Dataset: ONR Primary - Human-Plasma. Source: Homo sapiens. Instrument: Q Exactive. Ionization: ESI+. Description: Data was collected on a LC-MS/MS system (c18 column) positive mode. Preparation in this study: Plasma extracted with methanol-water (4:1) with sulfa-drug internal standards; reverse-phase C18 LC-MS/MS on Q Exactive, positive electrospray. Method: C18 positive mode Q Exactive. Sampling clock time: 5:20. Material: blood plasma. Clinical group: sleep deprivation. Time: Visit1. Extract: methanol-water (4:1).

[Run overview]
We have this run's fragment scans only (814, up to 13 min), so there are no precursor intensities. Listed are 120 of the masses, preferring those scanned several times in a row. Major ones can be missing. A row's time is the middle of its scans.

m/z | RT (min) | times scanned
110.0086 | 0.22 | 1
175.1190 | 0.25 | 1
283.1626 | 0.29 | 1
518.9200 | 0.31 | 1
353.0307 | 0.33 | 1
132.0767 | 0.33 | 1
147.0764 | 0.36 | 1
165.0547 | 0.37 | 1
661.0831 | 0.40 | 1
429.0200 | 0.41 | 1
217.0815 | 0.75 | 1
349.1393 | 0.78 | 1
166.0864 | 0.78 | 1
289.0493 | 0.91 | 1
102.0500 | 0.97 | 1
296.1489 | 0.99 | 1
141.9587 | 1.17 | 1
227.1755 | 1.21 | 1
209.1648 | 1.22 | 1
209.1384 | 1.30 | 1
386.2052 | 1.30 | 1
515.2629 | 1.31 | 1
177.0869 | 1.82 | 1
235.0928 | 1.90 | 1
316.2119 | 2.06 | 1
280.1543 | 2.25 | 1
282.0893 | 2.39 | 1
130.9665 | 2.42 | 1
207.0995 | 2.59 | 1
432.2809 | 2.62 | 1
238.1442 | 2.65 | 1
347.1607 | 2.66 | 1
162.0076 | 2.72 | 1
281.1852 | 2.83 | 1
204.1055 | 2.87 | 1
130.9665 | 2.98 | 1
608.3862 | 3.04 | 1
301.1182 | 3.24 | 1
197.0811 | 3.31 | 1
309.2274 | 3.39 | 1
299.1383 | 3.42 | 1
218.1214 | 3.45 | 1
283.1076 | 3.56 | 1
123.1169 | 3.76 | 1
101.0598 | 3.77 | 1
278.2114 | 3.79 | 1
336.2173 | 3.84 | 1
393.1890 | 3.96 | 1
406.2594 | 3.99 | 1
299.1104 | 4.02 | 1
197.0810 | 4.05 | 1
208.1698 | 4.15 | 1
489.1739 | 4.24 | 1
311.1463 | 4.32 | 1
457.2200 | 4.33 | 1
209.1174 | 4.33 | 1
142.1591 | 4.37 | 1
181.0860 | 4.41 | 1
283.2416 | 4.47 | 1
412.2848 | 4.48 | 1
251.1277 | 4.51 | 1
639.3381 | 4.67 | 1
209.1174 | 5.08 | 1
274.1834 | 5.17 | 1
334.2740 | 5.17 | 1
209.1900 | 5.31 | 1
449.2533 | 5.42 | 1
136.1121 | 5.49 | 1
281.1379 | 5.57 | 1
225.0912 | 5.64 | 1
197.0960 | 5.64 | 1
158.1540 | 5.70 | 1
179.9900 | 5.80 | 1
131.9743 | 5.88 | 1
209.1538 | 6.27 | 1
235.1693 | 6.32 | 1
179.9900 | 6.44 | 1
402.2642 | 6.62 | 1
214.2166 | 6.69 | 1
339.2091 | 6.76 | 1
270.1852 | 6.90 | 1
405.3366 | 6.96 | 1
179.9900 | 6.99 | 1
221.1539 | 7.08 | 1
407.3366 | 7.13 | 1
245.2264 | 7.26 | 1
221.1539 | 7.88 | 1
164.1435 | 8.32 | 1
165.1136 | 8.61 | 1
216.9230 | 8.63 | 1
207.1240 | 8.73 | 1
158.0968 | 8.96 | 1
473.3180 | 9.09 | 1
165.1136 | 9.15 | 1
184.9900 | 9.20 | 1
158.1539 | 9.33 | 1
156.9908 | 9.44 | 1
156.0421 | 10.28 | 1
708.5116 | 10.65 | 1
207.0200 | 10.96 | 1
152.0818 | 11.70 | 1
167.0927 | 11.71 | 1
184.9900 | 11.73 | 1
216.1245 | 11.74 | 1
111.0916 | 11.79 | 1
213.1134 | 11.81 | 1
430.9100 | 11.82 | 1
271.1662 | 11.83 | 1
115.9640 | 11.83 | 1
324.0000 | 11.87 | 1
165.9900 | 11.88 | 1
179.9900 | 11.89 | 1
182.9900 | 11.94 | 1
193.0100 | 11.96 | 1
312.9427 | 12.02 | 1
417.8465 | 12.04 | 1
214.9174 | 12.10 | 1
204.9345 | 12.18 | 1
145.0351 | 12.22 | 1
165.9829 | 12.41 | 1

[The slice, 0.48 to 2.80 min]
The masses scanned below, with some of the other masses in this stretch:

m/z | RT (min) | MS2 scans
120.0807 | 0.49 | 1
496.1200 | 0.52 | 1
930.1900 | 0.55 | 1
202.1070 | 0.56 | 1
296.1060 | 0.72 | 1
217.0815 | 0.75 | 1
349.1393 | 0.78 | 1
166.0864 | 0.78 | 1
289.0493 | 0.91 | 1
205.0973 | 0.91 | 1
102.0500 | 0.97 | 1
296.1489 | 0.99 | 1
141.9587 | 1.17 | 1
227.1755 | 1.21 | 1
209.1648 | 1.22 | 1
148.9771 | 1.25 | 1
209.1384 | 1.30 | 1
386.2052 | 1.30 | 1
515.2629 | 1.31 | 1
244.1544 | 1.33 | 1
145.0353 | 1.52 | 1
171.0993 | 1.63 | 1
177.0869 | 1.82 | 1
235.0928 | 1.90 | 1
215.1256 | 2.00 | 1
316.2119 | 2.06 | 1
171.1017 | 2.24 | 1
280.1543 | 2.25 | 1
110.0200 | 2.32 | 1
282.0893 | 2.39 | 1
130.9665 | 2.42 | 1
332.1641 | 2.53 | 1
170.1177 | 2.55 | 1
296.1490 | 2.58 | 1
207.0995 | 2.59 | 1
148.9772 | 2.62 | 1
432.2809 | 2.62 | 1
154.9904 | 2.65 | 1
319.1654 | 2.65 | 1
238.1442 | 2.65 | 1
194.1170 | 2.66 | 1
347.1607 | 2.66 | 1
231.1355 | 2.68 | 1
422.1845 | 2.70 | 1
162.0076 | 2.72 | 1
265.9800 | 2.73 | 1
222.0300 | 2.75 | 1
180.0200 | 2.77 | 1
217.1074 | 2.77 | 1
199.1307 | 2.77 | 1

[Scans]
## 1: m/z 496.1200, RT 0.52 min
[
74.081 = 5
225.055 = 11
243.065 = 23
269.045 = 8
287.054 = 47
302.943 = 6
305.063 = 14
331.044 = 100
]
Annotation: Reads as metal adduct ion.

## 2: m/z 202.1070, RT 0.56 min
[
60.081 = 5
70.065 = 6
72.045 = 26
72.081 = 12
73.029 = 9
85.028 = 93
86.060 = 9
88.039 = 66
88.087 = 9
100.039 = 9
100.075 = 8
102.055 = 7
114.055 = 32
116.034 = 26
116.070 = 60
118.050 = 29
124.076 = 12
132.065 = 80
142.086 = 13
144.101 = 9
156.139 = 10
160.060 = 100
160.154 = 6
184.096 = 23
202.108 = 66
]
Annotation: Ion formula probably C9H16NO4+.
Peak assignments:
  m/z 202.108 precursor
  m/z 184.096 C9H14NO3+
  m/z 160.060 C6H10NO4+
  m/z 144.101 C7H14NO2+
  m/z 142.086 C7H12NO2+
  m/z 132.065 C5H10NO3+
  m/z 124.076 C7H10NO+
  m/z 118.050 C4H8NO3+
  m/z 116.070 C5H10NO2+
  m/z 116.034 C4H6NO3+
  m/z 114.055 C5H8NO2+
  m/z 102.055 C4H8NO2+
  m/z 100.075 C5H10NO+
  m/z 100.039 C4H6NO2+
  m/z 88.039 C3H6NO2+
  m/z 86.060 C4H8NO+
  m/z 85.028 C4H5O2+
  m/z 73.029 C3H5O2+
  m/z 72.081 C4H10N+
  m/z 72.045 C3H6NO+
  m/z 70.065 C4H8N+
  m/z 60.081 C3H10N+

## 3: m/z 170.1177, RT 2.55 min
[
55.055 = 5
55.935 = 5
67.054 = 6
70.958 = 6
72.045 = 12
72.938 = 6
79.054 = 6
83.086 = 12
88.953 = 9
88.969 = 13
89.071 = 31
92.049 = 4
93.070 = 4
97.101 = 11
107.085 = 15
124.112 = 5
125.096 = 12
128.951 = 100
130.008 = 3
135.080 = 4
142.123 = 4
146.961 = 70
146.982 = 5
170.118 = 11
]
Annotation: Composition C9H16NO2+; not identified further. Much of the strong signal is not assigned to this ion.

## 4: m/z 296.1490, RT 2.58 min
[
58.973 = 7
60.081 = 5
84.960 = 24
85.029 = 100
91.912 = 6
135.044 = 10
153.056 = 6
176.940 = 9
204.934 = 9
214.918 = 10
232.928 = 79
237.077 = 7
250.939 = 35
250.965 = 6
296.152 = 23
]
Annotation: Ion formula probably C15H22NO5+. Much of the strong signal is not assigned to this ion.

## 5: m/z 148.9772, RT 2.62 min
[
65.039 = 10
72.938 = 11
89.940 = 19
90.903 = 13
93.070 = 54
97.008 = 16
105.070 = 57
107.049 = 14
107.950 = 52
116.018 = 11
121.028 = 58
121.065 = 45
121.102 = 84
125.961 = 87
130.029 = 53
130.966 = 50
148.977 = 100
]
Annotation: Likely iron adduct ion: FeC2H7NO3+. This scan alone may not settle the call.

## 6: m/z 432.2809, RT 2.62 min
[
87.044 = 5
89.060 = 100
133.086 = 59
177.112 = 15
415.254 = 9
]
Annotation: [M+NH4]+ of C18H38O10, probably Nonaethylene glycol, OCCOCCOCCOCCOCCOCCOCCOCCOCCO. Class: Organooxygen compounds.
Peak assignments:
  m/z 415.254 C18H39O10+
  m/z 177.112 C8H17O4+ (piece *CCOCCOCCOCCO)
  m/z 133.086 C6H13O3+ (piece *CCOCCOCCO)
  m/z 89.060 C4H9O2+ (piece *CCOCCO)
  m/z 87.044 C4H7O2+
Ranked candidates for C18H38O10 [M+NH4]+:
  Nonaethylene glycol, OCCOCCOCCOCCOCCOCCOCCOCCOCCO 88%
  other 12%

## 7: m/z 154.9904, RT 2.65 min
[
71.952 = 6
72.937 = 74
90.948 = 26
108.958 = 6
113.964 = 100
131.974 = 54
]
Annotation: Reads as inorganic or metal-containing ion.

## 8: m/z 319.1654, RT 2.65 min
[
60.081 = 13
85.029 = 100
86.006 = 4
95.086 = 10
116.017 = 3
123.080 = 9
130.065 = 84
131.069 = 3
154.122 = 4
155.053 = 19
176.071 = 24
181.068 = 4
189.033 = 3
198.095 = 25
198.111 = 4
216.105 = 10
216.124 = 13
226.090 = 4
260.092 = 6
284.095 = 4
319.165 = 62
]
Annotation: [M+H]+ of C17H22N2O4; best candidate, uncertain: C[N+](C)(C)CC(CC(=O)[O-])OC(=O)Cc1c[nH]c2ccccc12.
Peak assignments:
  m/z 319.165 precursor
  m/z 260.092 C14H14NO4+
  m/z 216.124 C10H18NO4+
  m/z 176.071 C10H10NO2+
  m/z 130.065 C9H8N+
  m/z 123.080 C8H11O+
  m/z 95.086 C7H11+
  m/z 85.029 C4H5O2+
  m/z 60.081 C3H10N+
Ranked candidates for C17H22N2O4 [M+H]+:
  C[N+](C)(C)CC(CC(=O)[O-])OC(=O)Cc1c[nH]c2ccccc12 62%
  C[N+](C)(C)CC(CC(=O)[O-])OC(=O)Cn1ccc2ccccc21 (in silico) 3%
  other 35%

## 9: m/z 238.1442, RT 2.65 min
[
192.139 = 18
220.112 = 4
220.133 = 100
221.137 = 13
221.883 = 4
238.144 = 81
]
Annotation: Likely formula C13H19NO3 ([M+H]+, ion C13H20NO3+).
Peak assignments:
  m/z 238.144 precursor
  m/z 220.133 C13H18NO2+
  m/z 192.139 C12H18NO+

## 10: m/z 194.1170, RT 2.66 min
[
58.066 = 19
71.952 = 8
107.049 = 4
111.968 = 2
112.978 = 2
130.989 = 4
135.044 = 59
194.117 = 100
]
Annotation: Likely formula C11H16NO2 ([M]+, ion C11H16NO2+).
Peak assignments:
  m/z 194.117 precursor
  m/z 135.044 C8H7O2+
  m/z 107.049 C7H7O+
  m/z 58.066 C3H8N+
Ranked candidates for C11H16NO2 [M]+:
  (4-carboxyphenyl)methyl-trimethylazanium, C[N+](C)(C)Cc1ccc(C(=O)O)cc1 48%
  (3-carboxyphenyl)methyl-trimethylazanium, C[N+](C)(C)Cc1cccc(C(=O)O)c1 3%
  other 49%

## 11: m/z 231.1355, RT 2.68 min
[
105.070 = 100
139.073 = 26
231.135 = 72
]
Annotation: [M+H]+ of C11H14N6; best candidate, uncertain: 2-N-[(2-methylphenyl)methyl]-1,3,5-triazine-2,4,6-triamine, Cc1ccccc1CNc1nc(N)nc(N)n1. Class: Benzene and substituted derivatives.
Ranked candidates for C11H14N6 [M+H]+:
  2-N-[(2-methylphenyl)methyl]-1,3,5-triazine-2,4,6-triamine, Cc1ccccc1CNc1nc(N)nc(N)n1 51%
  2-N-[(4-methylphenyl)methyl]-1,3,5-triazine-2,4,6-triamine, Cc1ccc(CNc2nc(N)nc(N)n2)cc1 4%
  other 45%

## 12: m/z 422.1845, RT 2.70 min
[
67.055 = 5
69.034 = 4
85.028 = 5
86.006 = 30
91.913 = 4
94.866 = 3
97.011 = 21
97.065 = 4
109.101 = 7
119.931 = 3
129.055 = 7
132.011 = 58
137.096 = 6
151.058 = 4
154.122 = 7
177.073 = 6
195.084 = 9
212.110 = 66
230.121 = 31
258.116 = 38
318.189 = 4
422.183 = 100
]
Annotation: Tentative formulas, best first: C18H32NO8S+, score 0.84. If C18H32NO8S+: fragments: 258.116 C12H20NO3S+, 230.121 C11H20NO2S+, 212.110 C11H18NOS+, 195.084 C11H15OS+, 177.073 C11H13S+, 154.122 C9H16NO+, 151.058 C9H11S+, 137.096 C9H13O+, 129.055 C6H9O3+, 109.101 C8H13+, 97.065 C6H9O+, 97.011 C5H5S+, 85.028 C4H5O2+, 69.034 C4H5O+, 67.055 C5H7+.

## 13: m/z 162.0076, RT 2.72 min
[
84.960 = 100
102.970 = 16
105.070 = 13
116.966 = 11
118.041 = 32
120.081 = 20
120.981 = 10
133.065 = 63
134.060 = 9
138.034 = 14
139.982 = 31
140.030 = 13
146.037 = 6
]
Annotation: Reads as inorganic or metal-containing ion. This scan alone may not settle the call.

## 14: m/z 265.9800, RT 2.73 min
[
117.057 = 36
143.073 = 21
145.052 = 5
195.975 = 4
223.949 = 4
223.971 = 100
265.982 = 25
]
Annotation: Likely formula C11H8BrNO2 ([M+H]+, ion C11H9BrNO2+).
Peak assignments:
  m/z 265.982 precursor
  m/z 223.971 C9H7BrNO+
  m/z 143.073 C10H9N+•
  m/z 117.057 C8H7N+•

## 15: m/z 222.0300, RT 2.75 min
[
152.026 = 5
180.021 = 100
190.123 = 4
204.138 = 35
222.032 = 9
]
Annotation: Likely formula C11H8ClNO2 ([M+H]+, ion C11H9ClNO2+).
Peak assignments:
  m/z 222.032 precursor
  m/z 180.021 C9H7ClNO+
  m/z 152.026 C8H7ClN+

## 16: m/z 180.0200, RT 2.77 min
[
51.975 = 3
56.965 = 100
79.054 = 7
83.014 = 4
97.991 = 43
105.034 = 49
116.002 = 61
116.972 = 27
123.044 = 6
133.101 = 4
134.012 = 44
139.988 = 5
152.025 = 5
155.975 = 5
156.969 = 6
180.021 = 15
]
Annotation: Small ions: 79.054 C6H7+.

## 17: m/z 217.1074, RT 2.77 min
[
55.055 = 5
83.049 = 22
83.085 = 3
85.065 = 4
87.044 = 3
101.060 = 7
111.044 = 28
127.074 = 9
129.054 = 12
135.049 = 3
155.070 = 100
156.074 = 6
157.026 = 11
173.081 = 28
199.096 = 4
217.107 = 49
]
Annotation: [M+H]+ of C10H16O5; best candidate, uncertain: Lactone G (AA-DEG), O=C1CCCCC(=O)OCCOCCO1.
Peak assignments:
  m/z 217.107 precursor
  m/z 199.096 C10H15O4+
  m/z 173.081 C8H13O4+
  m/z 155.070 C8H11O3+
  m/z 129.054 C6H9O3+
  m/z 127.074 C7H11O2+
  m/z 111.044 C6H7O2+
  m/z 101.060 C5H9O2+
  m/z 85.065 C5H9O+
  m/z 83.049 C5H7O+
  m/z 55.055 C4H7+
Ranked candidates for C10H16O5 [M+H]+:
  Lactone G (AA-DEG), O=C1CCCCC(=O)OCCOCCO1 61%
  other 39%

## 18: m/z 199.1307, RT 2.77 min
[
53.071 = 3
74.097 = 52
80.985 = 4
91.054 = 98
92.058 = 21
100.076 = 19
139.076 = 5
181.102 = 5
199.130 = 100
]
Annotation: Composition C14H16N+; not identified further. What was isolated is the M+1 isotope of that ion.

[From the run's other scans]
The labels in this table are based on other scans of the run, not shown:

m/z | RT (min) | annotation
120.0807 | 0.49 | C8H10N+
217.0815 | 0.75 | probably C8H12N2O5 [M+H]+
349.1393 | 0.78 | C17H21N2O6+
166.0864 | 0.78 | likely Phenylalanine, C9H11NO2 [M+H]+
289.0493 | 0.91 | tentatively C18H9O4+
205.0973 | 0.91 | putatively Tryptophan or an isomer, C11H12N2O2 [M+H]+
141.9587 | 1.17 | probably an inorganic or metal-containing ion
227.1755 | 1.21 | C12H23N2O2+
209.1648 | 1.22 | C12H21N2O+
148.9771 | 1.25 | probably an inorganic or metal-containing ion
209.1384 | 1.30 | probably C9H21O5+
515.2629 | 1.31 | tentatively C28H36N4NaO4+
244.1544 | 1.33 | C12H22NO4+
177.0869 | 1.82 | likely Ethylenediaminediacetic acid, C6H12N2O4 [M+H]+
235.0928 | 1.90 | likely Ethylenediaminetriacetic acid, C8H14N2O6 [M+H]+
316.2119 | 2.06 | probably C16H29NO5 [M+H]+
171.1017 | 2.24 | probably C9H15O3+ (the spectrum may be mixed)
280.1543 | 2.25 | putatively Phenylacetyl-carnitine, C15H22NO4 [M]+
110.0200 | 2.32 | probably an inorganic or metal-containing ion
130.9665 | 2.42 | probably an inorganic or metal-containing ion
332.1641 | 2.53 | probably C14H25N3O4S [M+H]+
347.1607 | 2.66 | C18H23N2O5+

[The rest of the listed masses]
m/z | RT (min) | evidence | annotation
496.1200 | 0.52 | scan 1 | probably a metal adduct ion
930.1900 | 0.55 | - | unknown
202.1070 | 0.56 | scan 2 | tentatively C9H16NO4+
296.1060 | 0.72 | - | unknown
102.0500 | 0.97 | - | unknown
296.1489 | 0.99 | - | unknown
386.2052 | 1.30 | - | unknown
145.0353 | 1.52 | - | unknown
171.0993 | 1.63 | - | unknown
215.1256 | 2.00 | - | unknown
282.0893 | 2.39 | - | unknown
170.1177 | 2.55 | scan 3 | probably C9H16NO2+ (the spectrum may be mixed)
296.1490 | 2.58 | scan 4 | tentatively C15H22NO5+ (the spectrum may be mixed)
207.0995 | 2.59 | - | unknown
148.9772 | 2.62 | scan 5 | probably an iron adduct ion
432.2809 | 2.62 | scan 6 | likely Nonaethylene glycol, C18H38O10 [M+NH4]+, usually a lab contaminant
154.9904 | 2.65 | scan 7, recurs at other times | probably an inorganic or metal-containing ion (perhaps background, or a peak's tail)
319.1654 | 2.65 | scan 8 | tentatively C[N+](C)(C)CC(CC(=O)[O-])OC(=O)Cc1c[nH]c2ccccc12, C17H22N2O4 [M+H]+
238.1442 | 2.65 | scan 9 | probably C13H19NO3 [M+H]+
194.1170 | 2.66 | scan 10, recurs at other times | probably C11H16NO2 [M]+ (perhaps background, or a peak's tail)
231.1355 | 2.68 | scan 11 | tentatively 2-N-[(2-methylphenyl)methyl]-1,3,5-triazine-2,4,6-triamine, C11H14N6 [M+H]+
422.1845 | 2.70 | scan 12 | unknown
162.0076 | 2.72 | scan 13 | probably an inorganic or metal-containing ion
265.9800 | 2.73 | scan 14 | probably C11H8BrNO2 [M+H]+
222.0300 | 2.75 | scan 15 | probably C11H8ClNO2 [M+H]+
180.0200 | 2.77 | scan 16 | unknown
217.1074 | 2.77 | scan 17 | tentatively Lactone G (AA-DEG), C10H16O5 [M+H]+, usually a lab contaminant
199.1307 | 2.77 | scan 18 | perhaps an isotope peak of C14H16N+